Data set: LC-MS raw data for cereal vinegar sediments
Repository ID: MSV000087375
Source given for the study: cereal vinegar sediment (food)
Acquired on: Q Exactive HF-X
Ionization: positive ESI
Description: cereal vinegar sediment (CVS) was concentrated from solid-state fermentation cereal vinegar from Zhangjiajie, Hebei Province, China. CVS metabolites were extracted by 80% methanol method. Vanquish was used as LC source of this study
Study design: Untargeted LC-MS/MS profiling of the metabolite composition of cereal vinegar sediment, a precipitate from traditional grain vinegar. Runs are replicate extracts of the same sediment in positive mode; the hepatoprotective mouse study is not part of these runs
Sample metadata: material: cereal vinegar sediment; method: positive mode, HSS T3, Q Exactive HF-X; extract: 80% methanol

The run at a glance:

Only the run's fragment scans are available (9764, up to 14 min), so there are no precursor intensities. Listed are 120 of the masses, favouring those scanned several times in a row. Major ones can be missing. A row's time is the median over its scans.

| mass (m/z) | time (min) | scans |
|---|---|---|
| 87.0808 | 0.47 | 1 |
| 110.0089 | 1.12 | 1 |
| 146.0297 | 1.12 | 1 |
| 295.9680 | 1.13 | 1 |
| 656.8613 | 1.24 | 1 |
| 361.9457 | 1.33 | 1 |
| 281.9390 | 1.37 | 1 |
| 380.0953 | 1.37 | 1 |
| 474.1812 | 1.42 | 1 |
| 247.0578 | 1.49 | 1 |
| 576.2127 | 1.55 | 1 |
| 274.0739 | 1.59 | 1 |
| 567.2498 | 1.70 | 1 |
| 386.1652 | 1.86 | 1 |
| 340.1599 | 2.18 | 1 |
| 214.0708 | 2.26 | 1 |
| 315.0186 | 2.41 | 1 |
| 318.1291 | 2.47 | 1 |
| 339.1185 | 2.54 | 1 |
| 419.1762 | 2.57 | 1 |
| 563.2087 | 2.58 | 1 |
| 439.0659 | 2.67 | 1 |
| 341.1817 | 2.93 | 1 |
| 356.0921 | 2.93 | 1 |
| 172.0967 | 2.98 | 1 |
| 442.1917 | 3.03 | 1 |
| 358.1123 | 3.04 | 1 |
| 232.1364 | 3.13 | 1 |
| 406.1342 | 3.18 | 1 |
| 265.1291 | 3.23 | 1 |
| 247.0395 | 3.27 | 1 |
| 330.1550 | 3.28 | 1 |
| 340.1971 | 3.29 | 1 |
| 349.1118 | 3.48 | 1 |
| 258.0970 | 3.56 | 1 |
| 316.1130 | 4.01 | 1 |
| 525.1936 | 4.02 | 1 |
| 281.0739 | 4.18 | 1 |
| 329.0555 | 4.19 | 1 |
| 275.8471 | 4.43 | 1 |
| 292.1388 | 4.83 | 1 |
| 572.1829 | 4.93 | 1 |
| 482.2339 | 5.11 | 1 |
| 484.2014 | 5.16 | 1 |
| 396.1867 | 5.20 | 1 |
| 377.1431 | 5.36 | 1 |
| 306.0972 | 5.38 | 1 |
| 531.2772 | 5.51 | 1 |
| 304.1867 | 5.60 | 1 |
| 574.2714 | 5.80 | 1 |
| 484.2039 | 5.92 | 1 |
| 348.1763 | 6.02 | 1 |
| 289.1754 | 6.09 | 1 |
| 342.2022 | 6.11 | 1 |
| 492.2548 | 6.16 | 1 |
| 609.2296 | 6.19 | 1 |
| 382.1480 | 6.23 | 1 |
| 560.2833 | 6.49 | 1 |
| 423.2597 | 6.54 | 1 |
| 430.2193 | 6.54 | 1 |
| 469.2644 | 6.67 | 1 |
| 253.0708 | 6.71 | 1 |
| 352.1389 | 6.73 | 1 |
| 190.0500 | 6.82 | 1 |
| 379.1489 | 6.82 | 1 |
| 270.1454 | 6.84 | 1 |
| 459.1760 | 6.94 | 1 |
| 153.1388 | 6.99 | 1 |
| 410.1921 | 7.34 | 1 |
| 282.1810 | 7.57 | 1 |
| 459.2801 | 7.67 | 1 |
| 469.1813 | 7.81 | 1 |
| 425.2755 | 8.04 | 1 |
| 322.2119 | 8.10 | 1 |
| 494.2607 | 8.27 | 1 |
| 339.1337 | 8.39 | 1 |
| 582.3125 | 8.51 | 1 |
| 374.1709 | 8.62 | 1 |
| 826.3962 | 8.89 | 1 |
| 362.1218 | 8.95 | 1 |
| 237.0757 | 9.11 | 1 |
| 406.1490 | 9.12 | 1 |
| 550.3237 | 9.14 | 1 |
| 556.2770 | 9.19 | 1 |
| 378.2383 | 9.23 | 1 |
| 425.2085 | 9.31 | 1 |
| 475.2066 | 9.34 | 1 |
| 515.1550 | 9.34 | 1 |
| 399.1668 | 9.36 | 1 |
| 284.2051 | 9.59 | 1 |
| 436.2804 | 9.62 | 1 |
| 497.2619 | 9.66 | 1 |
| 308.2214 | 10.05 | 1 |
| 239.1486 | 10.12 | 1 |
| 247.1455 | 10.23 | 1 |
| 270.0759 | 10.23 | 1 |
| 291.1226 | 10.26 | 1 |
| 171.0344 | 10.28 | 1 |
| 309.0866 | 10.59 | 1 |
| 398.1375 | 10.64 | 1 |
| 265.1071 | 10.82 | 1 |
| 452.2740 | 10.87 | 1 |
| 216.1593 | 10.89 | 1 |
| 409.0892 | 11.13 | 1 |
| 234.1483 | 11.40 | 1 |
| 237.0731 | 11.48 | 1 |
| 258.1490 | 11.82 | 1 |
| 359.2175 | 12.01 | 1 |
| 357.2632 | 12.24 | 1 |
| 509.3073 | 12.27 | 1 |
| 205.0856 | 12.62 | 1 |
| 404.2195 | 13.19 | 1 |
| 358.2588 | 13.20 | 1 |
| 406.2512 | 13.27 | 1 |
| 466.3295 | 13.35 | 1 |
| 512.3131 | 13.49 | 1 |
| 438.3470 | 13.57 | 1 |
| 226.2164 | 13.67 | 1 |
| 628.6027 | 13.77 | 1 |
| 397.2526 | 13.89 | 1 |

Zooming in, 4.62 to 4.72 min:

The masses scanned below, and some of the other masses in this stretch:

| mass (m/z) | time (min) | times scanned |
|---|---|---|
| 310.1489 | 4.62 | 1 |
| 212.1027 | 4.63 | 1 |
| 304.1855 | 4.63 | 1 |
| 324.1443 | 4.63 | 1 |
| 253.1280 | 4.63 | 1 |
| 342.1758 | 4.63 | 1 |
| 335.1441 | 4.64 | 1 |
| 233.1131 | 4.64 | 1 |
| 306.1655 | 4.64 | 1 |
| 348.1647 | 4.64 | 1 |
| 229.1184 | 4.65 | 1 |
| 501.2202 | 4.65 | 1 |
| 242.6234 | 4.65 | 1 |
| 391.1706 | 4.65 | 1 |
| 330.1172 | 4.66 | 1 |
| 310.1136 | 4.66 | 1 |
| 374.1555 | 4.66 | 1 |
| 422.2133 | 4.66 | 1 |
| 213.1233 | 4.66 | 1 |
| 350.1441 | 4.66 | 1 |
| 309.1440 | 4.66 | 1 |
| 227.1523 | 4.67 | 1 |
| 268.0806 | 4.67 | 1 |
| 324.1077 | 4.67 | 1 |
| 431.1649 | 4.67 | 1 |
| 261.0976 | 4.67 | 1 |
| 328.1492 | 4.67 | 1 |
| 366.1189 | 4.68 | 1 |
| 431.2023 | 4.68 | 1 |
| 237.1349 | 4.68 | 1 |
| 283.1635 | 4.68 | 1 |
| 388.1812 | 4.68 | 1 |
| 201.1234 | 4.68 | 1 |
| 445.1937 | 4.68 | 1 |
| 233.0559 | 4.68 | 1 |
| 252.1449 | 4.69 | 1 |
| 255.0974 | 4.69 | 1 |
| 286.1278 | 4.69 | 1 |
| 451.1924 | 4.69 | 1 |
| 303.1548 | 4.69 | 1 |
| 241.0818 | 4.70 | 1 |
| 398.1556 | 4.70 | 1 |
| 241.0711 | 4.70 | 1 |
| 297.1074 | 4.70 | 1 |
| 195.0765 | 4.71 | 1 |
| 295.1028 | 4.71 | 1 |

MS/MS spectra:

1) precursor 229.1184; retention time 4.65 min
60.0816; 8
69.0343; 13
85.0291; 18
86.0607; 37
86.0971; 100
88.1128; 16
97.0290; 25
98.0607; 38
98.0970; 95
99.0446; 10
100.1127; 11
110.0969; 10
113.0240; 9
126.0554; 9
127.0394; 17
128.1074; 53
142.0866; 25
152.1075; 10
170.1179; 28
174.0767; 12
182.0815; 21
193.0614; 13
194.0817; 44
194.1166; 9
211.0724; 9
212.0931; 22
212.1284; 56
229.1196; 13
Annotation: Ion formula probably C10H17N2O4+.
Peak assignments: 60.0816: C3H10N+ (loss of C7H7NO4) | 69.0343: C4H5O+ (loss of C6H12N2O3) | 85.0291: C4H5O2+ (loss of C6H12N2O2) | 86.0607: C4H8NO+ (loss of C6H9NO3) | 86.0971: C5H12N+ (loss of C5H5NO4) | 88.1128: C5H14N+ (loss of C5H3NO4) | 97.0290: C5H5O2+ (loss of C5H12N2O2) | 98.0607: C5H8NO+ (loss of C5H9NO3) | 98.0970: C6H12N+ (loss of C4H5NO4) | 99.0446: C5H7O2+ (loss of C5H10N2O2) | 100.1127: C6H14N+ (loss of C4H3NO4) | 110.0969: C7H12N+ (loss of C3H5NO4) | 113.0240: C5H5O3+ (loss of C5H12N2O) | 126.0554: C6H8NO2+ (loss of C4H9NO2) | 127.0394: C6H7O3+ (loss of C4H10N2O) | 128.1074: C7H14NO+ (loss of C3H3NO3) | 142.0866: C7H12NO2+ (loss of C3H5NO2) | 152.1075: C9H14NO+ (loss of CH3NO3) | 170.1179: C9H16NO2+ (loss of CHNO2) | 174.0767: C7H12NO4+ (loss of C3H5N) | 182.0815: C9H12NO3+ (loss of CH5NO) | 194.0817: C10H12NO3+ (loss of H2O + NH3) | 212.0931: C10H14NO4+ (loss of NH3) | 229.1196: C10H17N2O4+ (precursor)

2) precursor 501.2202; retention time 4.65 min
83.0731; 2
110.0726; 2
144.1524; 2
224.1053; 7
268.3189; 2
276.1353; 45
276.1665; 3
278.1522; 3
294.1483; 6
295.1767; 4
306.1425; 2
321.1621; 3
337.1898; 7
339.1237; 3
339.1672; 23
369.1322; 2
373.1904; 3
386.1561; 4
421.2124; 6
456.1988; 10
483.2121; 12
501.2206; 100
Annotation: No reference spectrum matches. Formula: undetermined. Losses from the precursor: H2O to 483.2121.

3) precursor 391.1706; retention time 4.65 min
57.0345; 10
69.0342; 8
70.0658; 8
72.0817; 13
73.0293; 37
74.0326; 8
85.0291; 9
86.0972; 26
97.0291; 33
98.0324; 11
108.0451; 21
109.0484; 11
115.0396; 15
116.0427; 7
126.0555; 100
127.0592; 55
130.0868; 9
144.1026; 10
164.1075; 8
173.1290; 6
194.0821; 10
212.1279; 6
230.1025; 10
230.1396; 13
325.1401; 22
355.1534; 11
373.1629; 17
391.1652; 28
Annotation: Ion formula probably C16H27N2O9+. A better scan would help confirm this.
Peak assignments: 57.0345: C3H5O+ | 69.0342: C4H5O+ | 70.0658: C4H8N+ | 72.0817: C4H10N+ | 73.0293: C3H5O2+ | 85.0291: C4H5O2+ | 86.0972: C5H12N+ | 97.0291: C5H5O2+ | 108.0451: C6H6NO+ | 115.0396: C5H7O3+ | 126.0555: C6H8NO2+ | 130.0868: C6H12NO2+ | 144.1026: C7H14NO2+ | 164.1075: C10H14NO+ | 173.1290: C8H17N2O2+ | 194.0821: C10H12NO3+ (loss of C6H15NO6) | 230.1025: C10H16NO5+ (loss of C6H11NO4) | 230.1396: C11H20NO4+ (loss of C5H7NO5) | 325.1401: C15H21N2O6+ | 373.1629: C16H25N2O8+ (loss of H2O)

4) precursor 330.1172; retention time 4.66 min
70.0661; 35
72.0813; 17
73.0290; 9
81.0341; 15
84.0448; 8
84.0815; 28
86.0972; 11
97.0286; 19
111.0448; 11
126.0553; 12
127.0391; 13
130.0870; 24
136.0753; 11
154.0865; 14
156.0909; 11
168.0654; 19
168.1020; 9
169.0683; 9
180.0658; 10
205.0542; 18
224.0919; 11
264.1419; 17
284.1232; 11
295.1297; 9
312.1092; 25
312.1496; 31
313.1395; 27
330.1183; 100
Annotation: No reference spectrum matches. Formula: undetermined. Losses from the precursor: H2O to 312.1092, C6H10O5 to 168.0654, C6H8O6 to 154.0865, C8H13NO5 to 127.0391. Low-mass fragments fit 154.0865 C8H12NO2+, 130.0870 C6H12NO2+, 127.0391 C6H7O3+, 126.0553 C6H8NO2+, 111.0448 C6H7O2+, 97.0286 C5H5O2+, 86.0972 C5H12N+, 84.0815 C5H10N+, 84.0448 C4H6NO+, 81.0341 C5H5O+, 73.0290 C3H5O2+, 72.0813 C4H10N+. Possible markers: 86.0972 (leucine or isoleucine immonium), 84.0815 (lysine or pipecolate immonium), 84.0448 (glutamate or glutamine fragment).

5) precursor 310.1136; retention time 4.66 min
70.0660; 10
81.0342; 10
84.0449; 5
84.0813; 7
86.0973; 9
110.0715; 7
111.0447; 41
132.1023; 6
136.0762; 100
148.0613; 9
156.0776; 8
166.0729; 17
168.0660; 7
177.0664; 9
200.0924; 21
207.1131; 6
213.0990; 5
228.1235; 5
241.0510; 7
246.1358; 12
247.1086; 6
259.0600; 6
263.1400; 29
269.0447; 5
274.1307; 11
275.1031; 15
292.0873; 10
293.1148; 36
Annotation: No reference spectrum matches. Formula: undetermined. Low-mass fragments fit 166.0729 C6H8N5O+, 156.0776 C6H10N3O2+, 148.0613 C5H10NO4+, 132.1023 C6H14NO2+, 111.0447 C6H7O2+, 110.0715 C5H8N3+, 86.0973 C5H12N+, 84.0813 C5H10N+, 84.0449 C4H6NO+, 81.0342 C5H5O+, 70.0660 C4H8N+.

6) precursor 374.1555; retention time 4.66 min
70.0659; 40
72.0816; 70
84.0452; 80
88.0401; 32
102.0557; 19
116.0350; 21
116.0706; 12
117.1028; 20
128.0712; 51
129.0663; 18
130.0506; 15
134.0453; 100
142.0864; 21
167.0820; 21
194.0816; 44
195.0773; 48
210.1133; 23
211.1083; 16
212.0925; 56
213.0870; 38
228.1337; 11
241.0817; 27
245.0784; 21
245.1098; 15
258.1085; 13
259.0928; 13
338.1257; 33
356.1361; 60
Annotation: Ion formula probably C15H24N3O8+.
Peak assignments: 70.0659: C4H8N+ | 72.0816: C4H10N+ | 84.0452: C4H6NO+ | 88.0401: C3H6NO2+ | 102.0557: C4H8NO2+ | 116.0350: C4H6NO3+ | 116.0706: C5H10NO2+ | 117.1028: C5H13N2O+ | 128.0712: C6H10NO2+ | 129.0663: C5H9N2O2+ | 130.0506: C5H8NO3+ | 134.0453: C4H8NO4+ | 142.0864: C7H12NO2+ | 167.0820: C8H11N2O2+ | 194.0816: C10H12NO3+ (loss of C5H12N2O5) | 195.0773: C9H11N2O3+ (loss of C6H13NO5) | 210.1133: C11H16NO3+ (loss of C4H8N2O5) | 211.1083: C10H15N2O3+ (loss of C5H9NO5) | 212.0925: C10H14NO4+ (loss of C5H10N2O4) | 213.0870: C9H13N2O4+ (loss of C6H11NO4) | 245.0784: C9H13N2O6+ (loss of C6H11NO2) | 259.0928: C10H15N2O6+ (loss of C5H9NO2)

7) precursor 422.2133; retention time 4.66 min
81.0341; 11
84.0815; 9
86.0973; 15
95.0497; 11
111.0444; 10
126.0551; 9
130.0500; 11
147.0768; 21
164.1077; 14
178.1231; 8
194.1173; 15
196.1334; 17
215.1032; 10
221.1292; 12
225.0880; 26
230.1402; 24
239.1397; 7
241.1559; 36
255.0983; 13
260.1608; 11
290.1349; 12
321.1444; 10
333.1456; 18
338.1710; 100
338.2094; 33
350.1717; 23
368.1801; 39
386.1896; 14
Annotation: C17H32N3O9+; most likely C17H31N3O9 as [M+H]+. No structure assigned.
Peak assignments: 81.0341: C5H5O+ | 84.0815: C5H10N+ | 86.0973: C5H12N+ | 95.0497: C6H7O+ | 111.0444: C6H7O2+ | 126.0551: C6H8NO2+ | 130.0500: C5H8NO3+ | 147.0768: C5H11N2O3+ | 164.1077: C10H14NO+ | 178.1231: C11H16NO+ | 196.1334: C11H18NO2+ | 215.1032: C9H15N2O4+ | 221.1292: C12H17N2O2+ | 225.0880: C10H13N2O4+ | 230.1402: C11H20NO4+ (loss of C6H12N2O5) | 239.1397: C12H19N2O3+ (loss of C5H13NO6) | 241.1559: C12H21N2O3+ (loss of C5H11NO6) | 260.1608: C11H22N3O4+ (loss of C6H10O5) | 333.1456: C17H21N2O5+ | 350.1717: C17H24N3O5+

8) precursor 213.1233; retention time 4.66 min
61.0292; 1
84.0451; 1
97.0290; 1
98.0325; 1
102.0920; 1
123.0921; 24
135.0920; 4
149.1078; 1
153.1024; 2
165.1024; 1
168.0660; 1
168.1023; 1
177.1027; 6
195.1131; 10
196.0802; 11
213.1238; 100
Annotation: C10H17N2O3+; most likely C10H16N2O3 as [M+H]+. No structure assigned.
Peak assignments: 97.0290: C5H5O2+ (loss of C5H12N2O) | 102.0920: C5H12NO+ (loss of C5H5NO2) | 123.0921: C7H11N2+ (loss of C3H6O3) | 135.0920: C8H11N2+ (loss of C2H6O3) | 149.1078: C9H13N2+ (loss of CH2O2 + H2O) | 153.1024: C8H13N2O+ (loss of C2H4O2) | 165.1024: C9H13N2O+ (loss of CH4O2) | 177.1027: C10H13N2O+ (loss of 2 H2O) | 195.1131: C10H15N2O2+ (loss of H2O) | 213.1238: C10H17N2O3+ (precursor)

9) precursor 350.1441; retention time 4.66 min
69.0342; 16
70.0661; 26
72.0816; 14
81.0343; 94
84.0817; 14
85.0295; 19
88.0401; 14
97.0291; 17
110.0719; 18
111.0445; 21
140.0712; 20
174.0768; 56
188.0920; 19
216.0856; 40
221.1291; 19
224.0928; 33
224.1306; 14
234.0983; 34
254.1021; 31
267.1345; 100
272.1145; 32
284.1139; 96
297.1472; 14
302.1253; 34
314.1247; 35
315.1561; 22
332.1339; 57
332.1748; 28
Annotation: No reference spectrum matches. Formula: undetermined. Losses from the precursor: 2 H2O to 314.1247, C6H10O5 to 188.0920. Low-mass fragments fit 174.0768 C7H12NO4+, 140.0712 C7H10NO2+, 111.0445 C6H7O2+, 110.0719 C5H8N3+, 97.0291 C5H5O2+, 88.0401 C3H6NO2+, 84.0817 C5H10N+, 81.0343 C5H5O+, 72.0816 C4H10N+, 69.0342 C4H5O+. Possible markers: 110.0719 (histidine immonium).

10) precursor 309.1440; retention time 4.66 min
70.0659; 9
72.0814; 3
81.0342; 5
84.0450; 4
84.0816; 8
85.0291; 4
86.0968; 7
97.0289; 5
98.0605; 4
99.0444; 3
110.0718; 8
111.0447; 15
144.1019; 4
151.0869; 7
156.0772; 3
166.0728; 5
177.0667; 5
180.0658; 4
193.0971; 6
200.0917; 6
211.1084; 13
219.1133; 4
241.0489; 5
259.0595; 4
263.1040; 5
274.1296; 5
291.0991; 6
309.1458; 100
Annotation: Ion formula probably C15H21N2O5+. The call may need more than this one scan.
Peak assignments: 70.0659: C4H8N+ | 72.0814: C4H10N+ | 81.0342: C5H5O+ | 84.0450: C4H6NO+ | 84.0816: C5H10N+ | 85.0291: C4H5O2+ | 86.0968: C5H12N+ | 97.0289: C5H5O2+ | 98.0605: C5H8NO+ | 99.0444: C5H7O2+ | 111.0447: C6H7O2+ (loss of C9H14N2O3) | 144.1019: C7H14NO2+ (loss of C8H7NO3) | 151.0869: C8H11N2O+ (loss of C7H10O4) | 177.0667: C9H9N2O2+ (loss of C6H12O3) | 180.0658: C9H10NO3+ (loss of C6H11NO2) | 193.0971: C10H13N2O2+ (loss of C5H8O3) | 200.0917: C9H14NO4+ (loss of C6H7NO) | 211.1084: C10H15N2O3+ (loss of C5H6O2) | 219.1133: C12H15N2O2+ (loss of C3H6O3) | 263.1040: C13H15N2O4+ (loss of C2H6O) | 309.1458: C15H21N2O5+ (precursor)

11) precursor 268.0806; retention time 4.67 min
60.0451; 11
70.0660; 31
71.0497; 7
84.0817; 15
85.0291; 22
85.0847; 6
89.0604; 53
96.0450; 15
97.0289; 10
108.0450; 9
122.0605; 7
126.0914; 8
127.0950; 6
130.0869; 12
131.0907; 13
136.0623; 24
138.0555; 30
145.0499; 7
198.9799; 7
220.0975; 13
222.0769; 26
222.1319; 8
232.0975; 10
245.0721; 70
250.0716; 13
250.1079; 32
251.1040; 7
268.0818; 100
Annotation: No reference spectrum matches. Formula: undetermined. Losses from the precursor: H2O to 250.0716, CH2O2 to 222.0769. Low-mass fragments fit 138.0555 C7H8NO2+, 136.0623 C5H6N5+, 130.0869 C6H12NO2+, 122.0605 C7H8NO+, 108.0450 C6H6NO+, 97.0289 C5H5O2+, 96.0450 C5H6NO+, 89.0604 C4H9O2+, 85.0291 C4H5O2+, 84.0817 C5H10N+, 71.0497 C4H7O+, 70.0660 C4H8N+, 60.0451 C2H6NO+. Possible markers: 136.0623 (protonated adenine), 89.0604 (polyethylene glycol unit), 84.0817 (lysine or pipecolate immonium).

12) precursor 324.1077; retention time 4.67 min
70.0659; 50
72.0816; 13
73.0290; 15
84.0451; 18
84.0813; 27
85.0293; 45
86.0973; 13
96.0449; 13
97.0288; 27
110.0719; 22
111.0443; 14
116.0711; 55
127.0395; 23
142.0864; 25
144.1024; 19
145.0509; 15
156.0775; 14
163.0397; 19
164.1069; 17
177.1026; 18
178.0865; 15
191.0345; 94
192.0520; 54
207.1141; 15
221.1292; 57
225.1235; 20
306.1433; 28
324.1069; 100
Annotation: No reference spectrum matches. Formula: undetermined. Low-mass fragments fit 156.0775 C6H10N3O2+, 144.1024 C7H14NO2+, 127.0395 C6H7O3+, 116.0711 C5H10NO2+, 111.0443 C6H7O2+, 110.0719 C5H8N3+, 97.0288 C5H5O2+, 96.0449 C5H6NO+, 86.0973 C5H12N+, 85.0293 C4H5O2+, 84.0813 C5H10N+, 84.0451 C4H6NO+, 73.0290 C3H5O2+, 72.0816 C4H10N+, 70.0659 C4H8N+. Possible markers: 110.0719 (histidine immonium), 84.0813 (lysine or pipecolate immonium), 84.0451 (glutamate or glutamine fragment).

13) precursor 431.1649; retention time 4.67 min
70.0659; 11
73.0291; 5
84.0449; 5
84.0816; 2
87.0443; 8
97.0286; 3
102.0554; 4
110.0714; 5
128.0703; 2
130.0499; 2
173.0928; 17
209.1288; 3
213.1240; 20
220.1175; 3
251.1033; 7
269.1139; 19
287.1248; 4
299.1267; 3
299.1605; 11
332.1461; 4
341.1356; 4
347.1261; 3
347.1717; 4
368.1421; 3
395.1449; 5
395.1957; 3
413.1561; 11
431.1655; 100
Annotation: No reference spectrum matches. Candidate ion formulas, none certain: C18H27N2O10+ 0.60. If right, neutral C18H26N2O10, [M+H]+. Assuming C18H27N2O10+: peaks explained: 413.1561 C18H25N2O9+, 347.1717 C16H27O8+, 347.1261 C17H19N2O6+, 341.1356 C15H21N2O7+, 299.1605 C14H23N2O5+, 287.1248 C12H19N2O6+, 269.1139 C12H17N2O5+, 251.1033 C12H15N2O4+, 213.1240 C10H17N2O3+, 209.1288 C11H17N2O2+, 173.0928 C7H13N2O3+, 130.0499 C5H8NO3+, 128.0703 C6H10NO2+, 102.0554 C4H8NO2+, 97.0286 C5H5O2+, 87.0443 C4H7O2+, 84.0816 C5H10N+, 84.0449 C4H6NO+, 73.0291 C3H5O2+, 70.0659 C4H8N+. Losses from the precursor: H2O to 413.1561, 2 H2O to 395.1449, C6H10O5 to 269.1139, C6H12O6 to 251.1033.

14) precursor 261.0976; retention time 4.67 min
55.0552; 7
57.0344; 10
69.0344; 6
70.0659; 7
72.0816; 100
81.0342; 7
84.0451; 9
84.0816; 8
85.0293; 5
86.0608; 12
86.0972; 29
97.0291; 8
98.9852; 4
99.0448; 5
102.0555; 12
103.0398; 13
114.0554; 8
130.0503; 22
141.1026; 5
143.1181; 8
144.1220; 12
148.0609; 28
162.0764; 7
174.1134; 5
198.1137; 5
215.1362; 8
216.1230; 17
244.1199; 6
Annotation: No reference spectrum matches. Formula: undetermined. Low-mass fragments fit 141.1026 C7H13N2O+, 130.0503 C5H8NO3+, 114.0554 C5H8NO2+, 103.0398 C4H7O3+, 102.0555 C4H8NO2+, 97.0291 C5H5O2+, 86.0972 C5H12N+, 86.0608 C4H8NO+, 84.0816 C5H10N+, 84.0451 C4H6NO+, 81.0342 C5H5O+, 72.0816 C4H10N+, 70.0659 C4H8N+. Possible markers: 86.0972 (leucine or isoleucine immonium).

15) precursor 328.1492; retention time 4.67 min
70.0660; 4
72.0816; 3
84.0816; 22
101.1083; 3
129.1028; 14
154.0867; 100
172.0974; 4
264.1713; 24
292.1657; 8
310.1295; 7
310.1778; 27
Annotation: Ion formula probably C12H23N3NaO6+. Another ion of the same compound would help confirm this.
Peak assignments: 84.0816: C5H10N+ | 129.1028: C6H13N2O+ (loss of C6H10NNaO5) | 154.0867: C8H12NO2+ (loss of C4H11N2NaO4)

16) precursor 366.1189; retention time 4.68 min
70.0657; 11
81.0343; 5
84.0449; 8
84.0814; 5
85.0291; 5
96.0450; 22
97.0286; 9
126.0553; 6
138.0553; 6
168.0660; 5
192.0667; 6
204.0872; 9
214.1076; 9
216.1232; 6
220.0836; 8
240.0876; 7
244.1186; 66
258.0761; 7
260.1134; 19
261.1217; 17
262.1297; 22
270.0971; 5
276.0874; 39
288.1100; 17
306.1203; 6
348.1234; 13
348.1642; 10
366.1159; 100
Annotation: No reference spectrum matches. Candidate ion formulas, none certain: C17H20NO8+ 0.42. Low-mass fragments fit 168.0660 C8H10NO3+, 138.0553 C7H8NO2+, 126.0553 C6H8NO2+, 97.0286 C5H5O2+, 96.0450 C5H6NO+, 85.0291 C4H5O2+, 84.0814 C5H10N+, 84.0449 C4H6NO+, 81.0343 C5H5O+, 70.0657 C4H8N+. Possible markers: 70.0657 (proline immonium).

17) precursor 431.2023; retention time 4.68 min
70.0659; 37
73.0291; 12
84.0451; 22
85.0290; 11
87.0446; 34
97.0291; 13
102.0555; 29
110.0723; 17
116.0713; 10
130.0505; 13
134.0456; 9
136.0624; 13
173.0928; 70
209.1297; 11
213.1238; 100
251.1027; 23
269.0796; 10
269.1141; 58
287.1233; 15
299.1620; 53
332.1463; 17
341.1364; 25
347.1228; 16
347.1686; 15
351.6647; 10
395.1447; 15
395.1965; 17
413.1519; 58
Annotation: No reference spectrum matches. Formula: undetermined. Losses from the precursor: C5H8O4 to 299.1620. Low-mass fragments fit 173.0928 C7H13N2O3+, 136.0624 C5H6N5+, 130.0505 C5H8NO3+, 116.0713 C5H10NO2+, 102.0555 C4H8NO2+, 97.0291 C5H5O2+, 87.0446 C4H7O2+, 85.0290 C4H5O2+, 84.0451 C4H6NO+, 73.0291 C3H5O2+, 70.0659 C4H8N+. Possible markers: 84.0451 (glutamate or glutamine fragment), 70.0659 (proline immonium).

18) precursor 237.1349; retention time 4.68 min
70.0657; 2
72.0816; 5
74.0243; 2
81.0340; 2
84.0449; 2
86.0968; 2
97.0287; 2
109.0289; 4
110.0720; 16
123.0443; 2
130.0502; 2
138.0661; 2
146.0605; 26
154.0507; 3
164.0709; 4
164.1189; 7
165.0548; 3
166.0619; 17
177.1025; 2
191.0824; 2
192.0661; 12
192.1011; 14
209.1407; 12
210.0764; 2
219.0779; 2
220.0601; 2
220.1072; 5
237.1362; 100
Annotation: Ion formula probably C11H17N4O2+.
Peak assignments: 70.0657: C4H8N+ (loss of C7H9N3O2) | 72.0816: C4H10N+ (loss of C7H7N3O2) | 74.0243: C2H4NO2+ (loss of C9H13N3) | 81.0340: C5H5O+ (loss of C6H12N4O) | 84.0449: C4H6NO+ (loss of C7H11N3O) | 86.0968: C5H12N+ (loss of C6H5N3O2) | 97.0287: C5H5O2+ (loss of C6H12N4) | 109.0289: C6H5O2+ (loss of C5H12N4) | 110.0720: C5H8N3+ (loss of C6H9NO2) | 123.0443: C7H7O2+ (loss of C4H10N4) | 138.0661: C6H8N3O+ (loss of C5H9NO) | 146.0605: C9H8NO+ (loss of C2H9N3O) | 164.0709: C9H10NO2+ (loss of C2H7N3) | 164.1189: C9H14N3+ (loss of C2H3NO2) | 165.0548: C7H7N3O2+• | 166.0619: C7H8N3O2+ (loss of C4H9N) | 177.1025: C10H13N2O+ (loss of CH4N2O) | 191.0824: C10H11N2O2+ (loss of CH6N2) | 192.1011: C9H12N4O+• | 209.1407: C10H17N4O+ (loss of CO) | 237.1362: C11H17N4O2+ (precursor)

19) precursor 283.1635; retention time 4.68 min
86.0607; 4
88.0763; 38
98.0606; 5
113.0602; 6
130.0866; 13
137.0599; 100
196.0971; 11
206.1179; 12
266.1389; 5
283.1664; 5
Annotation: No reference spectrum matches. Formula: undetermined. Low-mass fragments fit 130.0866 C6H12NO2+, 113.0602 C6H9O2+, 88.0763 C4H10NO+.

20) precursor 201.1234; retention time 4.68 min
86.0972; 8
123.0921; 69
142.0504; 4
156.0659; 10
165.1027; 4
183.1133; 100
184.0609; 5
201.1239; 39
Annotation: Ion formula C9H17N2O3+; adduct and structure open.
Peak assignments: 86.0972: C5H12N+ (loss of C4H5NO3) | 123.0921: C7H11N2+ (loss of C2H6O3) | 142.0504: C6H8NO3+ (loss of C3H9N) | 156.0659: C7H10NO3+ (loss of C2H7N) | 183.1133: C9H15N2O2+ (loss of H2O) | 201.1239: C9H17N2O3+ (precursor)

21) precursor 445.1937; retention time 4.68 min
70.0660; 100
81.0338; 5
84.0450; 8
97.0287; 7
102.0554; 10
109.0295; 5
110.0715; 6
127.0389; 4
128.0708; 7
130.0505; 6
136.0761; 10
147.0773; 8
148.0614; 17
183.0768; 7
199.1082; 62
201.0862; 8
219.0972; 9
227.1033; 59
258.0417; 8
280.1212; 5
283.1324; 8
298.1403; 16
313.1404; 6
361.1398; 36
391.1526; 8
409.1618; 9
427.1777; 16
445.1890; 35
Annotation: C18H29N4O9+; most likely C18H28N4O9 as [M+H]+. No structure assigned. Likely class: Polypeptides.
Peak assignments: 70.0660: C4H8N+ | 81.0338: C5H5O+ | 84.0450: C4H6NO+ | 97.0287: C5H5O2+ | 102.0554: C4H8NO2+ | 109.0295: C6H5O2+ | 110.0715: C5H8N3+ | 127.0389: C6H7O3+ | 128.0708: C6H10NO2+ | 130.0505: C5H8NO3+ | 136.0761: C8H10NO+ | 147.0773: C5H11N2O3+ | 148.0614: C5H10NO4+ | 183.0768: C8H11N2O3+ | 199.1082: C9H15N2O3+ | 227.1033: C10H15N2O4+ | 298.1403: C13H20N3O5+ (loss of C5H9NO4) | 313.1404: C14H21N2O6+ (loss of C4H8N2O3)

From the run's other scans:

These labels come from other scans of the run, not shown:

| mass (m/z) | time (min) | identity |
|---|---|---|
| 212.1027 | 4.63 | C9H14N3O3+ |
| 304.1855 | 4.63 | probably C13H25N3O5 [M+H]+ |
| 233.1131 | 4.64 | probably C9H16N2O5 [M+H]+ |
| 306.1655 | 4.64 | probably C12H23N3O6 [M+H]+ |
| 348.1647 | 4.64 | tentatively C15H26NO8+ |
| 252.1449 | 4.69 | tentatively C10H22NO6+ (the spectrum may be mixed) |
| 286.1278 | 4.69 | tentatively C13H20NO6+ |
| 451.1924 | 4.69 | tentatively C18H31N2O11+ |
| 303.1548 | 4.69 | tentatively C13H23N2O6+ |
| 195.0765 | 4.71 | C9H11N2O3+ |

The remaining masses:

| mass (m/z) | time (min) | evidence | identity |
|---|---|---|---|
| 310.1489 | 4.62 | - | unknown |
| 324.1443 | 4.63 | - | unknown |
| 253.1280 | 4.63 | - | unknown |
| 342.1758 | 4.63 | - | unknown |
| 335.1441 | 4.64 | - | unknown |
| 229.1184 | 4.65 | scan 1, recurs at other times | tentatively C10H17N2O4+ (perhaps background, or a peak's tail) |
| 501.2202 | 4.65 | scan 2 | unknown |
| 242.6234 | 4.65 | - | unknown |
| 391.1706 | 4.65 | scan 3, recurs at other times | tentatively C16H27N2O9+ (perhaps background, or a peak's tail) |
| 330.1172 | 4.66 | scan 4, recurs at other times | unknown (perhaps background, or a peak's tail) |
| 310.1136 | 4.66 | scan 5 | unknown |
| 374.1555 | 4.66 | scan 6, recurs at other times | tentatively C15H24N3O8+ (perhaps background, or a peak's tail) |
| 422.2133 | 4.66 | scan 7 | probably C17H31N3O9 [M+H]+ |
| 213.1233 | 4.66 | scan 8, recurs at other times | probably C10H16N2O3 [M+H]+ (perhaps background, or a peak's tail) |
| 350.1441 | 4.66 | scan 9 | unknown |
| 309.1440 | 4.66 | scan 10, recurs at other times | tentatively C15H21N2O5+ (perhaps background, or a peak's tail) |
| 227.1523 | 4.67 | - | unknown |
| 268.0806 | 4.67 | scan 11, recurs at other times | unknown (perhaps background, or a peak's tail) |
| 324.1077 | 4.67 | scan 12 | unknown |
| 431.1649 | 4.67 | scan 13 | unknown |
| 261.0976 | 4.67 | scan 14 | unknown |
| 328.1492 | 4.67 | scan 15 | tentatively C12H23N3NaO6+ |
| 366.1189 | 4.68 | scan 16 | unknown |
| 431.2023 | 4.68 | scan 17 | unknown |
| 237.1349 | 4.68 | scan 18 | tentatively C11H17N4O2+ |
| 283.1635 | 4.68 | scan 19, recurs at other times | unknown (perhaps background, or a peak's tail) |
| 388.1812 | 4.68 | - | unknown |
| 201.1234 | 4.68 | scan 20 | C9H17N2O3+ |
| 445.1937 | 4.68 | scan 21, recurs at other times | probably C18H28N4O9 [M+H]+ (perhaps background, or a peak's tail) |
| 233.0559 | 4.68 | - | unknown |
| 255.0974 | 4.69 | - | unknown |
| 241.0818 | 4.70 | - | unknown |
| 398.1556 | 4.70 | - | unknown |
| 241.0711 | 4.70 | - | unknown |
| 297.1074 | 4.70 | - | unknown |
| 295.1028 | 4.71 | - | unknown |